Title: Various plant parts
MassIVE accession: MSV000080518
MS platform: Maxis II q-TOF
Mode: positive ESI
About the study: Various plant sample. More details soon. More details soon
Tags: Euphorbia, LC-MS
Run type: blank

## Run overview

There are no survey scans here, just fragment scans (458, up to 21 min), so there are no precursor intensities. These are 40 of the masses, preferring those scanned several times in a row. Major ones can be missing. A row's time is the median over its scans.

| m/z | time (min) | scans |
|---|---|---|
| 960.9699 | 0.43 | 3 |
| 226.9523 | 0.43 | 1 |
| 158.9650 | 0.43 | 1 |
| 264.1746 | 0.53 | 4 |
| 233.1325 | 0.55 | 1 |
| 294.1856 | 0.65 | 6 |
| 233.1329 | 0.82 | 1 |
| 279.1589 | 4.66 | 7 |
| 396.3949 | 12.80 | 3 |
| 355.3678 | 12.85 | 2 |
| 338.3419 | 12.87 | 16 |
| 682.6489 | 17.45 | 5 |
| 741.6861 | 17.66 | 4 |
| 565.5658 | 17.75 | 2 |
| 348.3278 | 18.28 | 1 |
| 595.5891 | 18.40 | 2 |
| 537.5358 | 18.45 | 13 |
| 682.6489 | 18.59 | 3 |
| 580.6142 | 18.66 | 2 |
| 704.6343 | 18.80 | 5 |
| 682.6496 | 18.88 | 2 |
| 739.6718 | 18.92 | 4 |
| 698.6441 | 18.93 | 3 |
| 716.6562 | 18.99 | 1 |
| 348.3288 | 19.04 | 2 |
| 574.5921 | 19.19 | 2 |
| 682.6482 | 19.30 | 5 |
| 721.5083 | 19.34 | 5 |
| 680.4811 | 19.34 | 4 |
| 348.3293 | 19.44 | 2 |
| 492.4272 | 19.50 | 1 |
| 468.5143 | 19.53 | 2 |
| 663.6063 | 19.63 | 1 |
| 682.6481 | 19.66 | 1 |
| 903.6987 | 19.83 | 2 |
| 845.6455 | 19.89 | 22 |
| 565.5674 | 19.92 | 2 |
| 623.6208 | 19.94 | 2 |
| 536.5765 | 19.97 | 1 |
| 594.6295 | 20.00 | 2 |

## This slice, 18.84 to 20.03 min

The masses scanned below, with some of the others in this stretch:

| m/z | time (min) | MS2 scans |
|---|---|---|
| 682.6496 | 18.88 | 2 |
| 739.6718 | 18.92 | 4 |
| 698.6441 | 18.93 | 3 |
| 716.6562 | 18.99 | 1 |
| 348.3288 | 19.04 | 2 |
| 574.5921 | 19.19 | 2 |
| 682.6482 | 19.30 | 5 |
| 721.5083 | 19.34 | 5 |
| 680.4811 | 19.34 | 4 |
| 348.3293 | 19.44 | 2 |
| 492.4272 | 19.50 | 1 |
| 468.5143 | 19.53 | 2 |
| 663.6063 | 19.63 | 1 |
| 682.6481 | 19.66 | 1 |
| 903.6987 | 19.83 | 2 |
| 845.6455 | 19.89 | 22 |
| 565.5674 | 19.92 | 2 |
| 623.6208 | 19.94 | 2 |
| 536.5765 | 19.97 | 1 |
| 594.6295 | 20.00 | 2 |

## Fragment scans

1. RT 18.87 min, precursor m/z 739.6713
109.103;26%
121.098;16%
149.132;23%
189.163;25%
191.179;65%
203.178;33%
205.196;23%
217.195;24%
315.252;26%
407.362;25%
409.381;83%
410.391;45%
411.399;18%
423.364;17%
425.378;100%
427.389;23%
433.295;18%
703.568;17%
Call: Ion formula probably C48H87N2O3+. This ion alone may not settle the call.
Annotated peaks:
  423.364 C30H47O+
  411.399 C30H51+
  217.195 C16H25+
  205.196 C15H25+
  203.178 C15H23+
  191.179 C14H23+
  189.163 C14H21+
  149.132 C11H17+
  121.098 C4H13N2O2+
  109.103 C8H13+

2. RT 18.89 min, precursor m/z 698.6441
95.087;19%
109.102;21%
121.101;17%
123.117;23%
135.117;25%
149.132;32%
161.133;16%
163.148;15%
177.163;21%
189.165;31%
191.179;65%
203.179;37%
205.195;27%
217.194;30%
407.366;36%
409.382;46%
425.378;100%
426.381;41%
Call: C46H84NO3+; most likely C46H80O3 as [M+NH4]+. No structure assigned. Class: Prenol lipids.
Annotated peaks:
  425.378 C30H49O+
  409.382 C30H49+
  217.194 C16H25+
  205.195 C15H25+
  203.179 C15H23+
  191.179 C14H23+
  189.165 C14H21+
  177.163 C13H21+
  163.148 C12H19+
  161.133 C12H17+
  149.132 C11H17+
  135.117 C10H15+
  123.117 C9H15+
  121.101 C9H13+
  109.102 C8H13+
  95.087 C7H11+
Structure candidates for C46H80O3 [M+NH4]+, most likely first:
  0.08 C=C(C)C1CCC2(C)CCC3(C)C(CCC4C5(C)C(OC(=O)CCCCCCCCCCCCCCC)CC(O)C(C)(C)C5CCC43C)C12
  0.04 C=C(C)C1CCC2(C)C(OC(=O)CCCCCCCCCCCCCCC)CC3(C)C(CCC4C5(C)CCC(O)C(C)(C)C5CCC43C)C12
  0.88 something else

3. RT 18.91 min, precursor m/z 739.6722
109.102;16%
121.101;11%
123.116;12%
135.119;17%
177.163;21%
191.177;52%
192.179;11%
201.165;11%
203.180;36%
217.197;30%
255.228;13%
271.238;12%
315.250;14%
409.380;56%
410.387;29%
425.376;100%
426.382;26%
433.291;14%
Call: Ion formula probably C48H87N2O3+. This ion alone may not settle the call.
Annotated peaks:
  217.197 C16H25+
  203.180 C15H23+
  201.165 C15H21+
  191.177 C14H23+
  177.163 C13H21+
  123.116 C9H15+
  121.101 C9H13+
  109.102 C8H13+

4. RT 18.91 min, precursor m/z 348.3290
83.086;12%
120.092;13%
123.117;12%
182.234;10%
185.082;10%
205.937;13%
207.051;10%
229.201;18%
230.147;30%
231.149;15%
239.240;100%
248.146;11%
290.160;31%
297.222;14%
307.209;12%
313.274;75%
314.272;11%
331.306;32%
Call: Low-mass fragments fit 123.117 C9H15+, 83.086 C6H11+.

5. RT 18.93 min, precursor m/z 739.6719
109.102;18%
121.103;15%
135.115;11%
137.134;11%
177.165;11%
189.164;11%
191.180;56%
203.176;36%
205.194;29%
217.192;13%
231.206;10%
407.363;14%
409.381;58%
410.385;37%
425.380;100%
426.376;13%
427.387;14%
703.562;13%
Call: Ion formula probably C48H87N2O3+. This ion alone may not settle the call.
Annotated peaks:
  427.387 C25H51N2O3+
  426.376 C29H48NO+
  425.380 C30H49O+
  231.206 C12H27N2O2+
  217.192 C11H25N2O2+
  205.194 C15H25+
  203.176 C10H23N2O2+
  191.180 C14H23+
  189.164 C14H21+
  177.165 C13H21+
  135.115 C10H15+
  121.103 C9H13+
  109.102 C8H13+

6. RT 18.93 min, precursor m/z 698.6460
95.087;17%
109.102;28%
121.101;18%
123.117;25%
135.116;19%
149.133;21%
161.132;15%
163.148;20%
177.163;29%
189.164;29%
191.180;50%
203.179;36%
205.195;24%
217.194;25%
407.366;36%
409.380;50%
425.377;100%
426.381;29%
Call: C46H84NO3+; most likely C46H80O3 as [M+NH4]+. No structure assigned. Class: Prenol lipids.
Annotated peaks:
  425.377 C30H49O+
  409.380 C30H49+
  217.194 C16H25+
  205.195 C15H25+
  203.179 C15H23+
  191.180 C14H23+
  189.164 C14H21+
  177.163 C13H21+
  163.148 C12H19+
  161.132 C12H17+
  149.133 C11H17+
  135.116 C10H15+
  123.117 C9H15+
  121.101 C9H13+
  109.102 C8H13+
  95.087 C7H11+
Structure candidates for C46H80O3 [M+NH4]+, most likely first:
  0.08 C=C(C)C1CCC2(C)CCC3(C)C(CCC4C5(C)C(OC(=O)CCCCCCCCCCCCCCC)CC(O)C(C)(C)C5CCC43C)C12
  0.04 C=C(C)C1CCC2(C)C(OC(=O)CCCCCCCCCCCCCCC)CC3(C)C(CCC4C5(C)CCC(O)C(C)(C)C5CCC43C)C12
  0.88 something else

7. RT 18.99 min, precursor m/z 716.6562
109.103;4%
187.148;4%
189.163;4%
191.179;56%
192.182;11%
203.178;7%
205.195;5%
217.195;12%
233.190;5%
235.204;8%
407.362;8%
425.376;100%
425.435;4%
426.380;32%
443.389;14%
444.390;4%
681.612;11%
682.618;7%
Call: Ion formula probably C46H86NO4+. This ion alone may not settle the call. Some main peaks are unassigned, so the spectrum may be mixed.

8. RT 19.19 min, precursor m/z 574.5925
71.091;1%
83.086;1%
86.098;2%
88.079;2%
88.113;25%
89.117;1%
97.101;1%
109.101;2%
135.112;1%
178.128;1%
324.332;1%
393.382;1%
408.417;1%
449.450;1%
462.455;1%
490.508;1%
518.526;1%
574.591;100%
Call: Tentative formulas, best first: C39H76NO+, score 0.48. Low-mass fragments fit 97.101 C7H13+, 88.113 C5H14N+.

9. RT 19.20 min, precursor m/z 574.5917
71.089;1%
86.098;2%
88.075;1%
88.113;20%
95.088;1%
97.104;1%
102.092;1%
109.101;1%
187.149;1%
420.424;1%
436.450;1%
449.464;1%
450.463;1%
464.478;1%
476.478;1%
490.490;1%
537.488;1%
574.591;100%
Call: Tentative formulas, best first: C39H76NO+, score 0.55. Under C39H76NO+: peaks explained: 464.478 C31H62NO+, 450.463 C30H60NO+, 436.450 C29H58NO+, 109.101 C8H13+, 102.092 C5H12NO+, 88.113 C5H14N+, 88.075 C4H10NO+.

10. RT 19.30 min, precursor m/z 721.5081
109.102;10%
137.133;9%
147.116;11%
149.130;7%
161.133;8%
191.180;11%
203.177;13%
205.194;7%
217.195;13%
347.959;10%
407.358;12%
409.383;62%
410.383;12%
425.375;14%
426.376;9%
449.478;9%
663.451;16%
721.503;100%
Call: Low-mass fragments fit 137.133 C10H17+, 109.102 C8H13+.

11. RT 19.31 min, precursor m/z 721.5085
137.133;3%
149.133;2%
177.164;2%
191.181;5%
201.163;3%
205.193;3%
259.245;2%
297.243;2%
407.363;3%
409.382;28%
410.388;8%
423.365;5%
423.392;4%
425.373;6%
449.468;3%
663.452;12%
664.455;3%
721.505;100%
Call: Low-mass fragments fit 149.133 C11H17+, 137.133 C10H17+.

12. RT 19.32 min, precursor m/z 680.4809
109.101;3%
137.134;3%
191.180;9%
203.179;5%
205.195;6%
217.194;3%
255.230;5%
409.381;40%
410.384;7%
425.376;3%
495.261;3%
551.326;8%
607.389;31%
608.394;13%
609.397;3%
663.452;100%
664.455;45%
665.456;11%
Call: Ion formula probably C42H67NO4P+.
Annotated peaks:
  663.452 C42H64O4P+
  607.389 C38H56O4P+
  551.326 C34H48O4P+
  409.381 C30H49+
  205.195 C15H25+
  203.179 C15H23+
  191.180 C14H23+

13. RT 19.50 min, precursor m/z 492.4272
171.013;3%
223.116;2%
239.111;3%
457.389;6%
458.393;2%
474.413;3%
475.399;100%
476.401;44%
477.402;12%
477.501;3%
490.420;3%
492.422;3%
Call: Tentative formulas, best first: C27H58NO6+, score 0.78. Under C27H58NO6+: assigned ions: 475.399 C27H55O6+, 457.389 C27H53O5+. Mass differences fit NH3 to 475.399.

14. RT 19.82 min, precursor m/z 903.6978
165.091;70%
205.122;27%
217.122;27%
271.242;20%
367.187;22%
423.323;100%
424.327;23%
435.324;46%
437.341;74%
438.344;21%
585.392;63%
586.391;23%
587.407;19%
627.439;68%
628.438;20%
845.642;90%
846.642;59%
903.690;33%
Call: No confident match or formula.

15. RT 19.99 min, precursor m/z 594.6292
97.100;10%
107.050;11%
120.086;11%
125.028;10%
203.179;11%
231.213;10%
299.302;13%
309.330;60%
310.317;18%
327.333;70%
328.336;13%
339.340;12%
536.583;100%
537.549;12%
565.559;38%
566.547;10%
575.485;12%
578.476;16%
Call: Low-mass fragments fit 97.100 C7H13+.

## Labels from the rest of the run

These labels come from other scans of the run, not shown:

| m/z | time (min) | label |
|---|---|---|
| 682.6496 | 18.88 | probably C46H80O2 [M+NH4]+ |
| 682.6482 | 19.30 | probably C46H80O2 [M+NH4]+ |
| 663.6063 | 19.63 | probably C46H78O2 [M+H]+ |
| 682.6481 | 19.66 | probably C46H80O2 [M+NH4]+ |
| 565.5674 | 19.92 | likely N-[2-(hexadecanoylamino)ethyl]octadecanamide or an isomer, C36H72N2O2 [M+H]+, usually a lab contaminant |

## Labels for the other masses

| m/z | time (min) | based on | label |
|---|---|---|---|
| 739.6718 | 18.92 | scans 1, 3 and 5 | tentatively C48H87N2O3+ |
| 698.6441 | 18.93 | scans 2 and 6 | probably C46H80O3 [M+NH4]+ |
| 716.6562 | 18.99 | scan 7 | tentatively C46H86NO4+ (the spectrum may be mixed) |
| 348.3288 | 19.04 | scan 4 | unlabelled |
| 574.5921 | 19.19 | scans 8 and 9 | unlabelled |
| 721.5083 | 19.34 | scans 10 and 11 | unlabelled |
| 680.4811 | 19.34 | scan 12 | tentatively C42H67NO4P+ |
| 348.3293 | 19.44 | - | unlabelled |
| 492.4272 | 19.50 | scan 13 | unlabelled |
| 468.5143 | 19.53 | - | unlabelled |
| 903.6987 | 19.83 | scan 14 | unlabelled |
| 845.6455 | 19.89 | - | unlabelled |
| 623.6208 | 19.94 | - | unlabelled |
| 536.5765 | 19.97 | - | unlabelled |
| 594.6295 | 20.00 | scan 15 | unlabelled |